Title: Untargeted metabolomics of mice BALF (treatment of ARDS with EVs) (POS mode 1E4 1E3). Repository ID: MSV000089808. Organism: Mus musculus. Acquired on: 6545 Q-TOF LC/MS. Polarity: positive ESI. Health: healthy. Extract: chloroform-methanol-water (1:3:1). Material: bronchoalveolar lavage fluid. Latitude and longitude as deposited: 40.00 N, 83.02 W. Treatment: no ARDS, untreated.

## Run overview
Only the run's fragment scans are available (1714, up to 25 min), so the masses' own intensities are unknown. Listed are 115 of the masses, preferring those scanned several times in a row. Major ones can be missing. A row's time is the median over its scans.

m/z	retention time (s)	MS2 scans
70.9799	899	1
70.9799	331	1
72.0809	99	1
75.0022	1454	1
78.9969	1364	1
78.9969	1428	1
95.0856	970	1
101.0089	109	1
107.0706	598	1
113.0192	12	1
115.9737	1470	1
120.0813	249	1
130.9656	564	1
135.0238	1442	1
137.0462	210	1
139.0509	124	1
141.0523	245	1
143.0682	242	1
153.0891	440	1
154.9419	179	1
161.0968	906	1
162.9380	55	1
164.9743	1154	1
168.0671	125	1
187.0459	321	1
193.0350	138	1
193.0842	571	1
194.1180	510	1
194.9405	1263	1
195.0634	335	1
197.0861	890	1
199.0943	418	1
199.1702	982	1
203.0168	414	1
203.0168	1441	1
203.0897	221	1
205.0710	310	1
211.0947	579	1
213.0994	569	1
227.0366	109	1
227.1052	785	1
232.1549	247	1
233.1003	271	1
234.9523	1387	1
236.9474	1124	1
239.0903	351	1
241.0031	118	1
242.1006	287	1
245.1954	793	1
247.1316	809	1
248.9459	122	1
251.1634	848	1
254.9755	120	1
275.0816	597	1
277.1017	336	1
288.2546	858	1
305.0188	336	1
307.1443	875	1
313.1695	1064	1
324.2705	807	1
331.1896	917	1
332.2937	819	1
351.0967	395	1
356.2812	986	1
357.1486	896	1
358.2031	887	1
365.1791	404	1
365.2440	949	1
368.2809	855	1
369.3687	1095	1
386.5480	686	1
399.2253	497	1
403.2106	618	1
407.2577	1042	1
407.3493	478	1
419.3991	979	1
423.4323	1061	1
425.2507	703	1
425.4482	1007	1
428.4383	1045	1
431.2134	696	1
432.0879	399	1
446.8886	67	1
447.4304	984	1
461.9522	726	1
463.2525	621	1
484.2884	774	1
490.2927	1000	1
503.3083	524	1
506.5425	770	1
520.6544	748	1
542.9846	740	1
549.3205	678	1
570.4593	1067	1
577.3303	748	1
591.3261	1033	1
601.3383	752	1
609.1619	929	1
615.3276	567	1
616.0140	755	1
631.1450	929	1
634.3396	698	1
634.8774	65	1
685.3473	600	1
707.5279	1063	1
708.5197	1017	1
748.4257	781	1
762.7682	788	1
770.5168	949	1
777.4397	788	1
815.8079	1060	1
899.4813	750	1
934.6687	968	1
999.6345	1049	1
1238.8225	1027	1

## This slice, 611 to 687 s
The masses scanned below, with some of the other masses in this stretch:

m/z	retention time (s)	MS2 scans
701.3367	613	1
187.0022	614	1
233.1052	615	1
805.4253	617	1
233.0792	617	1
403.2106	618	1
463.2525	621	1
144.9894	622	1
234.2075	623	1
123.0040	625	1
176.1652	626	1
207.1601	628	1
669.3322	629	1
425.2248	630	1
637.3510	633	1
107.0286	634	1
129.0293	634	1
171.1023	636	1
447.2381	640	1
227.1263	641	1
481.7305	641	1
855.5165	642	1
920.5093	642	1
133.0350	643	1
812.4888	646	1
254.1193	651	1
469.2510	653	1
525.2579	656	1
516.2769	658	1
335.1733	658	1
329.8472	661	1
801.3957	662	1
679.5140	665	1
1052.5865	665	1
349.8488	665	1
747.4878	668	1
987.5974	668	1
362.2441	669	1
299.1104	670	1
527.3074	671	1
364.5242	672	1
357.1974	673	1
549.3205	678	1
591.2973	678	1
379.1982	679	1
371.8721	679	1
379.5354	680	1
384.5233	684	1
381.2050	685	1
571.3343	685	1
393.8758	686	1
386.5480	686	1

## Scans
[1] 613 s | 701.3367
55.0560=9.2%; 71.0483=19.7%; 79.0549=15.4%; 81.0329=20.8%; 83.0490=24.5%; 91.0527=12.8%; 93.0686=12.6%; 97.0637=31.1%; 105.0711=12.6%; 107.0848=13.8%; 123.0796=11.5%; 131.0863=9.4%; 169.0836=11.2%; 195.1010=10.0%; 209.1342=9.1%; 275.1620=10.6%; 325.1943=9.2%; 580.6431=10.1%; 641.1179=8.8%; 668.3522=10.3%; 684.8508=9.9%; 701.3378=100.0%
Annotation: Formula candidates: C36H54NaO10S+ 0.09. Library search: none.

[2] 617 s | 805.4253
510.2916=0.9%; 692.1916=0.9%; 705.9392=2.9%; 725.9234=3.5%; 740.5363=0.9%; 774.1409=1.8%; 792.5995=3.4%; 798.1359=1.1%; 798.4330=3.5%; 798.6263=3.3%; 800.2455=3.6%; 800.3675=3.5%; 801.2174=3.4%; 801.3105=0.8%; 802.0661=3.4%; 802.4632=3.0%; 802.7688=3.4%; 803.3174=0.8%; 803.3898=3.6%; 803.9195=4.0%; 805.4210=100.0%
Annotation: Tentative composition C34H70KO18+. This ion alone may not settle the call.

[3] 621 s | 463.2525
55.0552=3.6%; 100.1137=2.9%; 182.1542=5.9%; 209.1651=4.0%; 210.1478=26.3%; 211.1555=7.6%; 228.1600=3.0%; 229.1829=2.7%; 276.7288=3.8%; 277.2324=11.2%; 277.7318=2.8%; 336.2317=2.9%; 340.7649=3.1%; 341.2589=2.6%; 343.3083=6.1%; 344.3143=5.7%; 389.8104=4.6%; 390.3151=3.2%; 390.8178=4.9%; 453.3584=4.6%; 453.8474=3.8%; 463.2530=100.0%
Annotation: Tentative composition C27H32FN4O2+.

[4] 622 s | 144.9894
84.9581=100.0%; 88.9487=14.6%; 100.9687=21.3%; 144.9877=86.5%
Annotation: Reads as inorganic or metal-containing ion. Estimated probability 0.80.

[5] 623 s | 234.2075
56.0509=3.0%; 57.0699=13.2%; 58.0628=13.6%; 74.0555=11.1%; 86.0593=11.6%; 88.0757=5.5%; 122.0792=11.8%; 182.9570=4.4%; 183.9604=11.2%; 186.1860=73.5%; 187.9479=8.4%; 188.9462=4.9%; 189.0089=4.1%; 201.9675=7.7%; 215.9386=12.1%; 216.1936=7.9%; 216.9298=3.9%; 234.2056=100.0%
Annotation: C12H28NO3+; most likely C12H27NO3 as [M+H]+. No structure assigned. Estimated probability 0.82.
Ranked candidates:
- N,N-bis(2-hydroxyethyl)octan-1-amine oxide, CCCCCCCC[N+]([O-])(CCO)CCO as [M+H]+, p=0.11
- 12-Hydroxy lauric acid, O=C(O)CCCCCCCCCCCO as [M+NH4]+, p=0.03
- something else, p=0.86
Peak formulas, by exact mass:
- m/z 57.0699 C4H9+ (C8H19NO3 lost)
- m/z 86.0593 C4H8NO+
- m/z 88.0757 C4H10NO+ (C8H18O2 lost)
- m/z 186.1860 C11H24NO+ (CH4O2 lost)
- m/z 234.2056 C12H28NO3+ precursor

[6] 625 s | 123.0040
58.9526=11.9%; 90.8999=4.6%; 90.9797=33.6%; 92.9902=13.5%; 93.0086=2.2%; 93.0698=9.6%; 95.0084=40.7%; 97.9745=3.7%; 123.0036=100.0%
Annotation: Reads as inorganic or metal-containing ion. Estimated probability 0.80.

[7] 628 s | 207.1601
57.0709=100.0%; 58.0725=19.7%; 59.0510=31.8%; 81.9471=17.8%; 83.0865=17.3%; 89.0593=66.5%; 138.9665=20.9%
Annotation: Likely Triethylene glycol monobutyl ether, CCCCOCCOCCOCCO (C10H22O4, [M+H]+). Estimated probability 0.85. Likely class: Organooxygen compounds. This scan alone may not settle the call.
Ranked candidates for C10H22O4 [M+H]+:
- Triethylene glycol monobutyl ether, CCCCOCCOCCOCCO, p=0.85
- something else, p=0.15
Peak formulas, by exact mass:
- m/z 57.0709 C4H9+ (piece *CCCC)
- m/z 83.0865 C6H11+
- m/z 89.0593 C4H9O2+ (piece *CCOCCO)

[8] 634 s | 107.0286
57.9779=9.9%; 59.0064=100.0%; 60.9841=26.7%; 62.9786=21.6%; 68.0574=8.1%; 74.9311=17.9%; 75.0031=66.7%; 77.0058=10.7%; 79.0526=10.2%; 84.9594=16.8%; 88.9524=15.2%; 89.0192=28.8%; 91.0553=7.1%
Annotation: Neutral losses: CH4O to 75.0031. Formula: undetermined. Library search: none.

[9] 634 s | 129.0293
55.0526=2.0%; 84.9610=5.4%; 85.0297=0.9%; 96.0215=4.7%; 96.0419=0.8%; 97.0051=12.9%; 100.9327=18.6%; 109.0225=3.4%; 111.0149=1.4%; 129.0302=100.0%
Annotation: Reads as inorganic or metal-containing ion. Estimated probability 0.80.

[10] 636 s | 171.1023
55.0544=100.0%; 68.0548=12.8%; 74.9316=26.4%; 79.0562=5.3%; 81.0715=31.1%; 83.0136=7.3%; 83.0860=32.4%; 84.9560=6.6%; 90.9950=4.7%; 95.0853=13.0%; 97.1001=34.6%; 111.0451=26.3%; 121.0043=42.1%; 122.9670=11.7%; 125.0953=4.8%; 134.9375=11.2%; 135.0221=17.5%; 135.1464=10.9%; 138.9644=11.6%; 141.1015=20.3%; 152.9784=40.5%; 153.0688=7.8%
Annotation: Ion formula C9H15O3+; adduct and structure open. This scan alone may not settle the call. Much of the strong signal is not assigned to this ion.

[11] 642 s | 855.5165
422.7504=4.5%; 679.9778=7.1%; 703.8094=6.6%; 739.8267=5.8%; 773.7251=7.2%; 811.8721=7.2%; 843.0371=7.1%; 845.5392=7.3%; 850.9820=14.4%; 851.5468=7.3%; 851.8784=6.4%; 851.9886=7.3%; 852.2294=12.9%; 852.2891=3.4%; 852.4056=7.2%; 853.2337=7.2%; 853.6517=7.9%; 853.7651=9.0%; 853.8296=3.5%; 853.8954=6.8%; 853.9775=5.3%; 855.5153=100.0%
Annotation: Tentative composition C38H79O20+. This ion alone may not settle the call.

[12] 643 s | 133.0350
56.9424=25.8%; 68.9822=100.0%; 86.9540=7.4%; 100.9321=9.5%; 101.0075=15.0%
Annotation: Probably not a sample metabolite as such: magnesium adduct ion, MgC3H9O4+. Estimated probability 0.74.

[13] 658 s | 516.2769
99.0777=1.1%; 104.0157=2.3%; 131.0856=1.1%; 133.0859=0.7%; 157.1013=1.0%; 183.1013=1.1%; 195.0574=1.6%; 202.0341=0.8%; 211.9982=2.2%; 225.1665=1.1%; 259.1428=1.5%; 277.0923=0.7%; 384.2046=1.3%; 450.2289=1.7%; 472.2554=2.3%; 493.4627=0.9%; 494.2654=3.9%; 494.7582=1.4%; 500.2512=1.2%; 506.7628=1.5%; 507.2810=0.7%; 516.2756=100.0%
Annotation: Formula: undetermined. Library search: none.

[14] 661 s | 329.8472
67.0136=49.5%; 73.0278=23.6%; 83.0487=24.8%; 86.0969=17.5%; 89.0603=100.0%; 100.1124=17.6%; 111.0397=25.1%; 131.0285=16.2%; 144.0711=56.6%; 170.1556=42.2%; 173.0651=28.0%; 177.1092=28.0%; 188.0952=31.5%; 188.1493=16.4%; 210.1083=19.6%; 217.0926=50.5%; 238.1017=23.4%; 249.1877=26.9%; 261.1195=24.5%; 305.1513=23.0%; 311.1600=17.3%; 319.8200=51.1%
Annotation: Formula: undetermined. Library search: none.

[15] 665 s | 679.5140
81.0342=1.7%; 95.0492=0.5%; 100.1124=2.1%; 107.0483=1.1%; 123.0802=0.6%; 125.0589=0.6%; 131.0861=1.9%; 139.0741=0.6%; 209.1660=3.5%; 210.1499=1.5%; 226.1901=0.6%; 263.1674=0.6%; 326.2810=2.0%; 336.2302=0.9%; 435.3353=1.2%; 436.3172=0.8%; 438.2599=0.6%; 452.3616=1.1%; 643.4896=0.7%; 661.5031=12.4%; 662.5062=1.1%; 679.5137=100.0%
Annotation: [M+H]+ of C36H66N6O6; best candidate, uncertain: O=C1CCCCC(=O)NCCCCCCNC(=O)CCCCC(=O)NCCCCCCNC(=O)CCCCC(=O)NCCCCCCN1. Estimated probability 0.58.
Ranked candidates for C36H66N6O6 [M+H]+:
- O=C1CCCCC(=O)NCCCCCCNC(=O)CCCCC(=O)NCCCCCCNC(=O)CCCCC(=O)NCCCCCCN1, p=0.58
- something else, p=0.42
Peak formulas, by exact mass:
- m/z 81.0342 C5H5O+
- m/z 95.0492 C6H7O+
- m/z 100.1124 C6H14N+
- m/z 123.0802 C8H11O+
- m/z 131.0861 C10H11+
- m/z 209.1660 C12H21N2O+
- m/z 210.1499 C12H20NO2+
- m/z 326.2810 C18H36N3O2+
- m/z 435.3353 C24H43N4O3+
- m/z 436.3172 C24H42N3O4+
- m/z 438.2599 C22H36N3O6+
- m/z 452.3616 C24H46N5O3+
- m/z 643.4896 C36H63N6O4+ (2 H2O lost)
- m/z 661.5031 C36H65N6O5+ (H2O lost)
- m/z 679.5137 C36H67N6O6+ precursor

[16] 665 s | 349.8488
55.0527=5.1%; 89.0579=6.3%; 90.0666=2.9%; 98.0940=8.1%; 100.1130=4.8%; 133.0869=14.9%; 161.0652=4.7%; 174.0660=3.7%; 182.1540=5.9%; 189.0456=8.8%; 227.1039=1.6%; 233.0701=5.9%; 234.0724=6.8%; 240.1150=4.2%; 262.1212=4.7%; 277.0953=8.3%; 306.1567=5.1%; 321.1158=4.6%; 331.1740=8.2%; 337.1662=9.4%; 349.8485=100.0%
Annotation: Formula: undetermined. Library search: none.

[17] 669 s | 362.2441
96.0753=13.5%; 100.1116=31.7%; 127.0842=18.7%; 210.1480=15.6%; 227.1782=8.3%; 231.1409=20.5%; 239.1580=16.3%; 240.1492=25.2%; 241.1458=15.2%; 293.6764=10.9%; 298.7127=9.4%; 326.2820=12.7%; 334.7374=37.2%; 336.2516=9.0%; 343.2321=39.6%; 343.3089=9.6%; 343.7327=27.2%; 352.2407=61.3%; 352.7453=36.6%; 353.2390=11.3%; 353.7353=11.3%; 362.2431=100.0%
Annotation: Formula: undetermined. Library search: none.

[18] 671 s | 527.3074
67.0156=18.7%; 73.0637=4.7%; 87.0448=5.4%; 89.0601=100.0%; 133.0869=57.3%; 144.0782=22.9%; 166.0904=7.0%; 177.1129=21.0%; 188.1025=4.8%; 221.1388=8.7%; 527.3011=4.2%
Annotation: Formula: undetermined. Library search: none.

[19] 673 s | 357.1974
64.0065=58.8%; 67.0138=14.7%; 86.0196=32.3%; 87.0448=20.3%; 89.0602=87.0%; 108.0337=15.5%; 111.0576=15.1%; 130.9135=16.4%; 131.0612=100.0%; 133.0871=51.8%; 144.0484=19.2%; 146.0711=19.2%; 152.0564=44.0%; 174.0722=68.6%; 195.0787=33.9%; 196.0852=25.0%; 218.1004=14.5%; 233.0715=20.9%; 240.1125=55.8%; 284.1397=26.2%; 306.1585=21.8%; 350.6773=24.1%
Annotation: Formula candidates: C15H35O5P2+ 0.21. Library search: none.

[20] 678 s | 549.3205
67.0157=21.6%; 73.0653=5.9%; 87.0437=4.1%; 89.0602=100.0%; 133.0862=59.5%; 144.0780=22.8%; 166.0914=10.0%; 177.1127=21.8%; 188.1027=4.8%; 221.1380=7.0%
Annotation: Formula: undetermined. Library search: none.

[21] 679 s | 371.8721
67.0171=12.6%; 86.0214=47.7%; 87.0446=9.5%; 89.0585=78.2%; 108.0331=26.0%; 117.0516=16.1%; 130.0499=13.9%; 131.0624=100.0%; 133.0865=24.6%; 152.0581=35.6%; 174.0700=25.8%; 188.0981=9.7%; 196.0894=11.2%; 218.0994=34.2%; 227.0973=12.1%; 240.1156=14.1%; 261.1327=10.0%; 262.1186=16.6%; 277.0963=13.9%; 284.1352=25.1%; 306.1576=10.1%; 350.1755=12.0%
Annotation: Formula: undetermined. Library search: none.

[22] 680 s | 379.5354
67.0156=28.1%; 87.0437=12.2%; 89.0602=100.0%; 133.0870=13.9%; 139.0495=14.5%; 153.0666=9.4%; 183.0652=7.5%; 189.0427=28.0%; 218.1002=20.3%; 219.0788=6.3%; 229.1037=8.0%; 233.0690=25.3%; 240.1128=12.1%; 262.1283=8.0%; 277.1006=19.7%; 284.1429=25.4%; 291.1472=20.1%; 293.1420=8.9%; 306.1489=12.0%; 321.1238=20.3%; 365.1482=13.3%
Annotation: Formula: undetermined. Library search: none.

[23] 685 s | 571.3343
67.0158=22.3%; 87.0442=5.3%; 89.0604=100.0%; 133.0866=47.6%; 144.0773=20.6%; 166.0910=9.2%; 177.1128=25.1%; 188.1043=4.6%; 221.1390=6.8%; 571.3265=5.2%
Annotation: Tentative composition C26H51O13+. This spectrum alone may not be enough to confirm it. Estimated probability 0.53.
Peak formulas, by exact mass:
- m/z 87.0442 C4H7O2+
- m/z 89.0604 C4H9O2+
- m/z 133.0866 C6H13O3+
- m/z 177.1128 C8H17O4+
- m/z 221.1390 C10H21O5+

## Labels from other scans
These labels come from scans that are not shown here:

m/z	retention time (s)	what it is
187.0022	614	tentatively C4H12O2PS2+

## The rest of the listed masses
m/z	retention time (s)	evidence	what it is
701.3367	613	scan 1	unlabelled
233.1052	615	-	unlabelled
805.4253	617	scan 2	tentatively C34H70KO18+
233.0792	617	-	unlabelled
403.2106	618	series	probably a PEG-type polymer or detergent, one of a series 44.026 Da apart in neutral mass
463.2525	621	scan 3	tentatively C27H32FN4O2+
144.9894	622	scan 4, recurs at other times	probably an inorganic or metal-containing ion (perhaps background, or a peak's tail)
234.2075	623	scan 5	probably C12H27NO3 [M+H]+
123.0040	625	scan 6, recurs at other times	probably an inorganic or metal-containing ion (perhaps background, or a peak's tail)
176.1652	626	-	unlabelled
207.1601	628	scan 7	likely Triethylene glycol monobutyl ether, C10H22O4 [M+H]+, usually a lab contaminant
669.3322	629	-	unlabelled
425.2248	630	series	probably a PEG-type polymer or detergent, one of a series 44.026 Da apart in neutral mass
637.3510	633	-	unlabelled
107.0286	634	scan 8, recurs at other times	unlabelled (perhaps background, or a peak's tail)
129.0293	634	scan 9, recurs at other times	probably an inorganic or metal-containing ion (perhaps background, or a peak's tail)
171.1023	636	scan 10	probably C9H15O3+ (the spectrum may be mixed)
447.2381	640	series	probably a PEG-type polymer or detergent, one of a series 44.026 Da apart in neutral mass
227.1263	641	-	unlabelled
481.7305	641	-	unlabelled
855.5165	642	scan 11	tentatively C38H79O20+
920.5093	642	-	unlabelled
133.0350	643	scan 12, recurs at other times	probably a magnesium adduct ion (perhaps background, or a peak's tail)
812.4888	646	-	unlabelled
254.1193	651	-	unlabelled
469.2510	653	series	probably a PEG-type polymer or detergent, one of a series 44.026 Da apart in neutral mass
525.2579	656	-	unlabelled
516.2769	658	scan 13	unlabelled
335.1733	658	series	probably a PEG-type polymer or detergent, one of a series 44.026 Da apart in neutral mass
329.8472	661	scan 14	unlabelled
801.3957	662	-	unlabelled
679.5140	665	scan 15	tentatively O=C1CCCCC(=O)NCCCCCCNC(=O)CCCCC(=O)NCCCCCCNC(=O)CCCCC(=O)NCCCCCCN1, C36H66N6O6 [M+H]+, usually a lab contaminant
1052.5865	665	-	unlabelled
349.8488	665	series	probably a PEG-type polymer or detergent, one of a series 44.026 Da apart in neutral mass
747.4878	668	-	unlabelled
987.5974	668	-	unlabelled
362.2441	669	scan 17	unlabelled
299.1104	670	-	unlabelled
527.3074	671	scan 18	unlabelled
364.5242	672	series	probably a PEG-type polymer or detergent, one of a series 44.026 Da apart in neutral mass
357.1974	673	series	probably a PEG-type polymer or detergent, one of a series 44.026 Da apart in neutral mass
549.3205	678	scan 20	unlabelled
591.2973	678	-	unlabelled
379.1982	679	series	probably a PEG-type polymer or detergent, one of a series 44.026 Da apart in neutral mass
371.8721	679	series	probably a PEG-type polymer or detergent, one of a series 44.026 Da apart in neutral mass
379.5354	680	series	probably a PEG-type polymer or detergent, one of a series 44.026 Da apart in neutral mass
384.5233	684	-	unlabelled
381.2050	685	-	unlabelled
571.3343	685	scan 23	tentatively C26H51O13+
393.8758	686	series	probably a PEG-type polymer or detergent, one of a series 44.026 Da apart in neutral mass
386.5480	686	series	probably a PEG-type polymer or detergent, one of a series 44.026 Da apart in neutral mass